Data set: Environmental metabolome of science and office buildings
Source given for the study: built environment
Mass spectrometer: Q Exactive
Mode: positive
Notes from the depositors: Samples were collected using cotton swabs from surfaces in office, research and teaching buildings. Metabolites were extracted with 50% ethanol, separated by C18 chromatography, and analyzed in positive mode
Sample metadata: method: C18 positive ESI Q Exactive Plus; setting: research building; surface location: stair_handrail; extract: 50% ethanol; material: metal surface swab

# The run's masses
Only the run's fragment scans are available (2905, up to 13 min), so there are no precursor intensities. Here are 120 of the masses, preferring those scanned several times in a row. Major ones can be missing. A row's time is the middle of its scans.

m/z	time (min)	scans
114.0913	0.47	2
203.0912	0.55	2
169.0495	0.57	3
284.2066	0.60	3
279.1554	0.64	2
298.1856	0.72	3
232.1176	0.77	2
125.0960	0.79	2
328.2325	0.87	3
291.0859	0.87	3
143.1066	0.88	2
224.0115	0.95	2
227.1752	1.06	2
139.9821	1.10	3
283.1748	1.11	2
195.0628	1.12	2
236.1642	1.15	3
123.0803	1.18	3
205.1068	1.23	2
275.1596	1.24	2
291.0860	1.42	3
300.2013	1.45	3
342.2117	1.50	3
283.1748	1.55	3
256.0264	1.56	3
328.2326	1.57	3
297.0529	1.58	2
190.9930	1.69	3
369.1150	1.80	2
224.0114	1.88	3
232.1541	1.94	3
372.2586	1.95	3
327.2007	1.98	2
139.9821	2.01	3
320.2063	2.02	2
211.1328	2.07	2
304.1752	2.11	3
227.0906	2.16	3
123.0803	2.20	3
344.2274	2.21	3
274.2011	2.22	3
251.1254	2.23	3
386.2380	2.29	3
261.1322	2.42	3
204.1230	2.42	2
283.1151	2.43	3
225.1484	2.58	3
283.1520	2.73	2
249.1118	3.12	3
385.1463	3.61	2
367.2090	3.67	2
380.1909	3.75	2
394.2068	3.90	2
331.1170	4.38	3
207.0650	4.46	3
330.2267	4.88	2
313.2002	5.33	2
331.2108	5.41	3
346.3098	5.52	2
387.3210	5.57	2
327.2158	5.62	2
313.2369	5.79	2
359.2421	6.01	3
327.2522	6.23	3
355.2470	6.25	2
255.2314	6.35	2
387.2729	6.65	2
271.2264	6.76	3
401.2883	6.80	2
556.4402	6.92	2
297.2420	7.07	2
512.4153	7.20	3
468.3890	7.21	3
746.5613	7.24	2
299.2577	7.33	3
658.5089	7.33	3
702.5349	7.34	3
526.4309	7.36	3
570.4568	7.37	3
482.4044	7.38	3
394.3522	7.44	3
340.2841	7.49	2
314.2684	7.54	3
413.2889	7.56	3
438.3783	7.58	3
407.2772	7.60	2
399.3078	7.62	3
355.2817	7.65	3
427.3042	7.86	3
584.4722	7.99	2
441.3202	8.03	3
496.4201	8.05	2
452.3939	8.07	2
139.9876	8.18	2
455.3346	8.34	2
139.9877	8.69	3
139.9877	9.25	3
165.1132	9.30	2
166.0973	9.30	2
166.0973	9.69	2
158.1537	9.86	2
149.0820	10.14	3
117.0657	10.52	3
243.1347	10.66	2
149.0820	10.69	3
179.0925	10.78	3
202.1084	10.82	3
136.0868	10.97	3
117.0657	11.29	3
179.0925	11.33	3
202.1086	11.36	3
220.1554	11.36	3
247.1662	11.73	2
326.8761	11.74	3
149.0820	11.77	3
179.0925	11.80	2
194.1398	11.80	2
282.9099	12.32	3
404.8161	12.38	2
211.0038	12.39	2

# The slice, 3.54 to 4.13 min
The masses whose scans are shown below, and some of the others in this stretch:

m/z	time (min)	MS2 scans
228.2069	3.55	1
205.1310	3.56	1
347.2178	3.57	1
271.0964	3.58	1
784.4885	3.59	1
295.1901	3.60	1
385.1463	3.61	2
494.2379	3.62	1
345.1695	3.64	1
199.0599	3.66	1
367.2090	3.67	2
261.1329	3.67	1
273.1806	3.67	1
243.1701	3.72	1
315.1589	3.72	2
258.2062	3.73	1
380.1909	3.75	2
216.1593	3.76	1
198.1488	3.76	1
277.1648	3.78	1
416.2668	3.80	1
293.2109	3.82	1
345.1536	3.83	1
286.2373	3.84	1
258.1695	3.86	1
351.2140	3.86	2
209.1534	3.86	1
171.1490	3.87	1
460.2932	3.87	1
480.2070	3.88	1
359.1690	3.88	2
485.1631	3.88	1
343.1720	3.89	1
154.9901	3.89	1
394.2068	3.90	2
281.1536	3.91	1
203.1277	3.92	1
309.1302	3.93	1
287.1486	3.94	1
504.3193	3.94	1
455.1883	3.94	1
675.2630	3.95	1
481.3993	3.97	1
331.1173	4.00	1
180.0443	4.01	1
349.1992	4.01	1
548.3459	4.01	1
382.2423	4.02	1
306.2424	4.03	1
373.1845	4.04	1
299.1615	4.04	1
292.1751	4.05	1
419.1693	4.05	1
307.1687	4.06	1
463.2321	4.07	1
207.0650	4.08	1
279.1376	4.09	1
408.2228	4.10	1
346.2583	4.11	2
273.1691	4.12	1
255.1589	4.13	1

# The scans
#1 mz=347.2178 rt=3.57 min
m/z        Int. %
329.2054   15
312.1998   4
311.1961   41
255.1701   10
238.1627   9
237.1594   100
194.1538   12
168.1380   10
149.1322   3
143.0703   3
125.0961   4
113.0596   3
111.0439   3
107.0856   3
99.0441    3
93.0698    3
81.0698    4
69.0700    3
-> Losses from the precursor: 2 H2O to 311.1961. Assigned product ions: 311.1961 C16H27N2O4+, 255.1701 C13H23N2O3+, 237.1594 C13H21N2O2+, 194.1538 C12H20NO+, 168.1380 C10H18NO+. Ion C16H31N2O6+, likely [M+H]+ of C16H30N2O6; structure open.

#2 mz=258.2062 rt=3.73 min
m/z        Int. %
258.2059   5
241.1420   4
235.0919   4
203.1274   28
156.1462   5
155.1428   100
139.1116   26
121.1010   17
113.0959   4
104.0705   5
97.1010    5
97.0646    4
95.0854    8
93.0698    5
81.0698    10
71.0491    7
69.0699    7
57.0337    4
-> Tentative composition C14H28NO3+.

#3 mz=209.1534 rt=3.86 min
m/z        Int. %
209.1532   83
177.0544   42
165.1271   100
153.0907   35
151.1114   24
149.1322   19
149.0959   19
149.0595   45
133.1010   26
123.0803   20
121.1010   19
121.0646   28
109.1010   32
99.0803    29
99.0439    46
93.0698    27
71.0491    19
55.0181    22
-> Losses from the precursor: C4H8 to 153.0907, C2H4O2 to 149.1322. Ion C13H21O2+, likely [M+H]+ of C13H20O2; structure open.

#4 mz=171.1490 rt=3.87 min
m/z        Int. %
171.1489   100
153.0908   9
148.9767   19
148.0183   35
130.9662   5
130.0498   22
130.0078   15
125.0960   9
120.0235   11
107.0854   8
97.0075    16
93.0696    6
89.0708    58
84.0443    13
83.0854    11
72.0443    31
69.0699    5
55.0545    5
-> Ion C9H19N2O+, likely [M+H]+ of C9H18N2O; structure open.
Chance of each structure for C9H18N2O [M+H]+:
13% 3-Cyclohexyl-1,1-dimethylurea, CN(C)C(=O)NC1CCCCC1
87% something else

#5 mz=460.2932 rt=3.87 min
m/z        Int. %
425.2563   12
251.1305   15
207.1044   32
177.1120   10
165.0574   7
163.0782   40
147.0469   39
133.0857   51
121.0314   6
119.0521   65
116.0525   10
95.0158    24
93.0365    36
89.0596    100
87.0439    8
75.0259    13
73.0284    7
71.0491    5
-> Losses from the precursor: H2O + NH3 to 425.2563. Small ions: 133.0857 C6H13O3+, 89.0596 C4H9O2+, 87.0439 C4H7O2+, 73.0284 C3H5O2+, 71.0491 C4H7O+. Possible markers: 133.0857 (polyethylene glycol unit), 89.0596 (polyethylene glycol unit).

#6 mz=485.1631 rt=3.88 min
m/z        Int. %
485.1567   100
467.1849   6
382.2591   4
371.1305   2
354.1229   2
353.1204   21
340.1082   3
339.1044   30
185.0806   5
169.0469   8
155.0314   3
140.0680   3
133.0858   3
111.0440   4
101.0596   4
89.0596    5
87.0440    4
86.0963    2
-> Losses from the precursor: C5H8O4 to 353.1204, C6H10O4 to 339.1044. Small ions: 133.0858 C6H13O3+, 111.0440 C6H7O2+, 101.0596 C5H9O2+, 89.0596 C4H9O2+, 87.0440 C4H7O2+. Possible markers: 89.0596 (polyethylene glycol unit).

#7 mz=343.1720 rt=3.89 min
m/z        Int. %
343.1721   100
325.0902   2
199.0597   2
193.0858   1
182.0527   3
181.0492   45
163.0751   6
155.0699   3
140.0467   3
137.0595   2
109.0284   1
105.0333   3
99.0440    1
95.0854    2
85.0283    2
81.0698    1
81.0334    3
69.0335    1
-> Ion C15H28NaO7+, likely [M+Na]+ of C15H28O7; structure open. Another ion of the same compound would help confirm this.

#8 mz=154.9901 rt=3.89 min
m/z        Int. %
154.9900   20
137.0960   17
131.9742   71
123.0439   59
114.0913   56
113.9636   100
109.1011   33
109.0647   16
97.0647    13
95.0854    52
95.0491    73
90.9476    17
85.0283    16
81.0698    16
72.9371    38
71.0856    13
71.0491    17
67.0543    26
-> Reads as iron adduct ion (FeC4H7N2O+). This scan alone may not settle the call.

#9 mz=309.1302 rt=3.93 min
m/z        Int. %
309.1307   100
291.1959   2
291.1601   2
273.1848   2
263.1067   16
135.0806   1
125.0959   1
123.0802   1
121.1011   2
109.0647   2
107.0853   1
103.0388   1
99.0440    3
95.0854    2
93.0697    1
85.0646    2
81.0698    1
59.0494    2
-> Tentative composition C14H22NaO6+.

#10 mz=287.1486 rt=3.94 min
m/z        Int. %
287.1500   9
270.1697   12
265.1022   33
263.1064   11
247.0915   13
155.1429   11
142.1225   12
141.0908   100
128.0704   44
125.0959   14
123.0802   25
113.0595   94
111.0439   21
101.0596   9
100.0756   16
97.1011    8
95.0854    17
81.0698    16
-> Losses from the precursor: C6H10O4 to 141.0908, C6H10O5 to 125.0959. Fragment formulas: 141.0908 C8H13O2+, 123.0802 C8H11O+, 113.0595 C6H9O2+, 111.0439 C6H7O2+, 95.0854 C7H11+, 81.0698 C6H9+. Tentative composition C14H23O6+.

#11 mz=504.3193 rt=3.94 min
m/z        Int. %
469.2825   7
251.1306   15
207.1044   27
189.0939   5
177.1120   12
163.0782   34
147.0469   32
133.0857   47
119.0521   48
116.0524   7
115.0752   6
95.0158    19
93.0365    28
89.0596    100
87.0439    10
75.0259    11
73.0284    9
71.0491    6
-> Small ions: 133.0857 C6H13O3+, 115.0752 C6H11O2+, 89.0596 C4H9O2+, 87.0439 C4H7O2+, 73.0284 C3H5O2+. Possible markers: 133.0857 (polyethylene glycol unit), 89.0596 (polyethylene glycol unit).

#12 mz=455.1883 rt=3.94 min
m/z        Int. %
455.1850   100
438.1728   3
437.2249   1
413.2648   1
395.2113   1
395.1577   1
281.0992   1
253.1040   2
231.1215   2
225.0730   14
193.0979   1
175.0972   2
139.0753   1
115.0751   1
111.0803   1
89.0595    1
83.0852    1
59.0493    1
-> Small ions: 139.0753 C8H11O2+, 115.0751 C6H11O2+, 89.0595 C4H9O2+, 83.0852 C6H11+, 59.0493 C3H7O+.

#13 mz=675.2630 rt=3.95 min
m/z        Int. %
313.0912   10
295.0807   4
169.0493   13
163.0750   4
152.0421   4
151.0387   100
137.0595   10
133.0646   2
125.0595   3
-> Assigned product ions: 169.0493 C8H9O4+, 151.0387 C8H7O3+. Tentatively COc1cc(CC(CO)C(CO)Cc2ccc(OC3OC(COC(=O)c4ccc(O)c(OC)c4)C(O)C(O)C3O)c(OC)c2)ccc1O or a related isomer (C34H42O14, [M+H]+). Likely class: Lignan glycosides.
Chance of each structure for C34H42O14 [M+H]+:
41% COc1cc(CC(CO)C(CO)Cc2ccc(OC3OC(COC(=O)c4ccc(O)c(OC)c4)C(O)C(O)C3O)c(OC)c2)ccc1O
59% something else

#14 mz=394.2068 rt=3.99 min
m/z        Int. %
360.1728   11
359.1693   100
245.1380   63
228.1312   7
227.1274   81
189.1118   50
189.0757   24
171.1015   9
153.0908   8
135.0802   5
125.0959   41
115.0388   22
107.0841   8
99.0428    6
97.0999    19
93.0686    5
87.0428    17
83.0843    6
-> Losses from the precursor: H2O + NH3 to 359.1693. Tentative composition C17H32NO9+.

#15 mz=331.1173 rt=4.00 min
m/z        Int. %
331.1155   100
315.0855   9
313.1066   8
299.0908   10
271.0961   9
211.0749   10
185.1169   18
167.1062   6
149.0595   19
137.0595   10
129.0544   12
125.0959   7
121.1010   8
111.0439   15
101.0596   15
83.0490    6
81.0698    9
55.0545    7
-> Losses from the precursor: H2O to 313.1066, CH4O to 299.0908, C2H4O2 to 271.0961. Composition C18H19O6+; not identified further. This scan alone may not settle the call.

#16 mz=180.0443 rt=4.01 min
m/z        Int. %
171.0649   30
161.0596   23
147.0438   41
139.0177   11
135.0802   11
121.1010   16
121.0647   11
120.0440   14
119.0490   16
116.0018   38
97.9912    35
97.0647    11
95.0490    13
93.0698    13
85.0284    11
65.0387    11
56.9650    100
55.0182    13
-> Small ions: 85.0284 C4H5O2+, 55.0182 C3H3O+.

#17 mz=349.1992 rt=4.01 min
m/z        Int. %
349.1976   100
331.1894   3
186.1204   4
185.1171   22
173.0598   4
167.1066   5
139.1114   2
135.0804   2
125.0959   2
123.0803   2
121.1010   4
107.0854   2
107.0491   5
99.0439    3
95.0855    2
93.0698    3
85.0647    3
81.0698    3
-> Losses from the precursor: H2O to 331.1894. Small ions: 167.1066 C10H15O2+, 121.1010 C9H13+, 107.0491 C7H7O+, 99.0439 C5H7O2+, 81.0698 C6H9+.

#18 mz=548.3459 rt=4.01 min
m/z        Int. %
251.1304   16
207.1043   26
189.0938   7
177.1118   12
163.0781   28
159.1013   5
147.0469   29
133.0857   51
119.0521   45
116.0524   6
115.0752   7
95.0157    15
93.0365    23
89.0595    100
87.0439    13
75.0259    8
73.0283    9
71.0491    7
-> Small ions: 133.0857 C6H13O3+, 115.0752 C6H11O2+, 89.0595 C4H9O2+, 87.0439 C4H7O2+, 73.0283 C3H5O2+. Possible markers: 133.0857 (polyethylene glycol unit), 89.0595 (polyethylene glycol unit).

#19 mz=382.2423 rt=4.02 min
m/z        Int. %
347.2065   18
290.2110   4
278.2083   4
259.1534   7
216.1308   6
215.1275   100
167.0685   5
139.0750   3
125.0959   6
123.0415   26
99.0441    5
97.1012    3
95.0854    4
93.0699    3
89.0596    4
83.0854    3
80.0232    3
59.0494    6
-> Losses from the precursor: H2O + NH3 to 347.2065. Composition C17H36NO8+; not identified further. This scan alone may not settle the call. Much of the strong signal is not assigned to this ion.

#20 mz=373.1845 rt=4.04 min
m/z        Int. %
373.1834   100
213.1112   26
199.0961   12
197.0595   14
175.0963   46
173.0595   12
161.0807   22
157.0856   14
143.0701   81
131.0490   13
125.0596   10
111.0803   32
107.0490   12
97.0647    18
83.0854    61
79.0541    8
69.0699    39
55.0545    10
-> Tentative composition C18H29O8+. This scan alone may not settle the call.

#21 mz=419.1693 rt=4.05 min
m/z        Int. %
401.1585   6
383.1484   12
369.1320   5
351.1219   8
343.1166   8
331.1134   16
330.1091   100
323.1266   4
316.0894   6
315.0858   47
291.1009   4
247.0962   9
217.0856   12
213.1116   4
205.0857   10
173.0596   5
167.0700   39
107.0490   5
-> Losses from the precursor: 2 H2O to 383.1484. Peaks explained: 383.1484 C22H23O6+, 315.0858 C17H15O6+, 217.0856 C13H13O3+, 167.0700 C9H11O3+. Likely syringaresinol, COc1cc(C2OCC3C(c4cc(OC)c(O)c(OC)c4)OCC23)cc(OC)c1O or a close isomer (C22H26O8, [M+H]+).
Chance of each structure for C22H26O8 [M+H]+:
34% syringaresinol, COc1cc(C2OCC3C(c4cc(OC)c(O)c(OC)c4)OCC23)cc(OC)c1O
66% something else

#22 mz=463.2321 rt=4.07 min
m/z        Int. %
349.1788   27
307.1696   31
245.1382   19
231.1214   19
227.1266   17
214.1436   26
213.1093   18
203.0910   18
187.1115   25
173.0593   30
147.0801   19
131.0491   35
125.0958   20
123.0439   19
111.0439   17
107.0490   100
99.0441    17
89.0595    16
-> Tentative composition C25H35O8+.
Chance of each structure for C25H34O8 [M+H]+:
48% OCC1OC(OC(CCCCc2ccc(O)cc2)CCc2ccc(O)cc2)C(O)C(O)C1O
52% something else

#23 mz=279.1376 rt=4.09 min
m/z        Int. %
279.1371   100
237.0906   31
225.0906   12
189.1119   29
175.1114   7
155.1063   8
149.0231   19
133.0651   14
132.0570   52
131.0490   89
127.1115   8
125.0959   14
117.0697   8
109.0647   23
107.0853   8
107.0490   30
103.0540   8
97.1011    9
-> Losses from the precursor: C3H6 to 237.0906. Tentative composition C19H19O2+.

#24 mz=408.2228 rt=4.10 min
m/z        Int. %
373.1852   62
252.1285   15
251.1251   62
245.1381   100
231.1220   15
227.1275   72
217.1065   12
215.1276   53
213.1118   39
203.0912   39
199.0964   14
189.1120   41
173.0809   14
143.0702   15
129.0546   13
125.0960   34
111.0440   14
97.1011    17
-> Losses from the precursor: H2O + NH3 to 373.1852. Tentative composition C18H34NO9+.

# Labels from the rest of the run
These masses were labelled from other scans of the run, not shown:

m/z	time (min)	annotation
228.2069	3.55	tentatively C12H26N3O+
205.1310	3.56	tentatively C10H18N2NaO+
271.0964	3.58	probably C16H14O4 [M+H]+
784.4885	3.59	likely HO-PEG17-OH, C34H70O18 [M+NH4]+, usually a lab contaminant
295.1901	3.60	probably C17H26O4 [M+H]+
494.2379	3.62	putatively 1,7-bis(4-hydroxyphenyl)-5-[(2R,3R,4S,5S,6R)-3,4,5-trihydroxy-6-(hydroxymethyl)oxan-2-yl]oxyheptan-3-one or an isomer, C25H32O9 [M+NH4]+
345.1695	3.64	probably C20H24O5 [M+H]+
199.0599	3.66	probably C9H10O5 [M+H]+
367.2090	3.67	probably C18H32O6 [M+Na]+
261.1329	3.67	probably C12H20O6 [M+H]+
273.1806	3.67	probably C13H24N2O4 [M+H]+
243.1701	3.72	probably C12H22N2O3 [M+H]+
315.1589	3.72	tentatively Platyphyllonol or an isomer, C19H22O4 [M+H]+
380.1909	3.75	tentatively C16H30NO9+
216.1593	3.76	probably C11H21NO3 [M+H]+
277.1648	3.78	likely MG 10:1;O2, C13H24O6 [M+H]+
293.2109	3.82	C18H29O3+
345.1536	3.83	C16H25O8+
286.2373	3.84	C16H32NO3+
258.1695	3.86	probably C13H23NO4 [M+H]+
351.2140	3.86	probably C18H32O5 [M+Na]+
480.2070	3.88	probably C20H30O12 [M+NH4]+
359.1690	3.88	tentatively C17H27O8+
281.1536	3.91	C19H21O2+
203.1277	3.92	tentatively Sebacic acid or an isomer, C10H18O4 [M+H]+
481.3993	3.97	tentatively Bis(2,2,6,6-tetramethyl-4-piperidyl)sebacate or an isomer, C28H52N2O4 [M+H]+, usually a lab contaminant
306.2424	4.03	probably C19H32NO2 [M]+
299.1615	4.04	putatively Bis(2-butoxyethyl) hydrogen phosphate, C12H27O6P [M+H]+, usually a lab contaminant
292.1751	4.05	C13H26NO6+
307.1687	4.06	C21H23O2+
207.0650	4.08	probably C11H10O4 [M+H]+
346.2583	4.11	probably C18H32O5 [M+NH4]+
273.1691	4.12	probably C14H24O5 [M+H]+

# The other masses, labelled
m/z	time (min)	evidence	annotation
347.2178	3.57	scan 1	probably C16H30N2O6 [M+H]+
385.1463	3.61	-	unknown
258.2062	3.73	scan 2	tentatively C14H28NO3+
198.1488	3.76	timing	probably [M+H-H2O]+ of the molecule that gives 216.1593 (C11H21NO3)
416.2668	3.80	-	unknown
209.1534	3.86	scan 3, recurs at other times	probably C13H20O2 [M+H]+ (perhaps background, or a peak's tail)
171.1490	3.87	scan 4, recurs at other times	probably C9H18N2O [M+H]+ (perhaps background, or a peak's tail)
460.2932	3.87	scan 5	unknown
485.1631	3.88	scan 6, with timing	probably [M+Na]+ of the molecule that gives 480.2070 (C20H30O12)
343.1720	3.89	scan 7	probably C15H28O7 [M+Na]+
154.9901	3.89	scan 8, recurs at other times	probably an iron adduct ion (perhaps background, or a peak's tail)
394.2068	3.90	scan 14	tentatively C17H32NO9+
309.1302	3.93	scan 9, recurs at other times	tentatively C14H22NaO6+ (perhaps background, or a peak's tail)
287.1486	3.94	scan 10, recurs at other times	tentatively C14H23O6+ (perhaps background, or a peak's tail)
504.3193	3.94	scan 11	unknown
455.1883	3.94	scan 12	unknown
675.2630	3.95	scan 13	tentatively COc1cc(CC(CO)C(CO)Cc2ccc(OC3OC(COC(=O)c4ccc(O)c(OC)c4)C(O)C(O)C3O)c(OC)c2)ccc1O or an isomer, C34H42O14 [M+H]+
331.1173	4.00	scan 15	probably C18H19O6+
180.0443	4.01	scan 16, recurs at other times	unknown (perhaps background, or a peak's tail)
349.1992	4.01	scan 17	unknown
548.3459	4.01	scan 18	unknown
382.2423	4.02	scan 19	probably C17H36NO8+ (the spectrum may be mixed)
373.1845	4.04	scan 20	tentatively C18H29O8+
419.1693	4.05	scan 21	likely syringaresinol or an isomer, C22H26O8 [M+H]+
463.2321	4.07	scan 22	tentatively C25H35O8+
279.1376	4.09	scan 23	tentatively C19H19O2+
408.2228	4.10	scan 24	tentatively C18H34NO9+
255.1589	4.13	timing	probably [M+H-H2O]+ of the molecule that gives 273.1691 (C14H24O5)

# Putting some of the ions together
- At 3.76 min, 2 masses probably come from one molecule, C11H21NO3: 216.1593 [M+H]+ and 198.1488 [M+H-H2O]+.
- At 3.88 min, 2 masses probably come from one molecule, C20H30O12: 480.2070 [M+NH4]+ and 485.1631 [M+Na]+.
- At 4.12 min, 2 masses probably come from one molecule, C14H24O5: 273.1691 [M+H]+ and 255.1589 [M+H-H2O]+.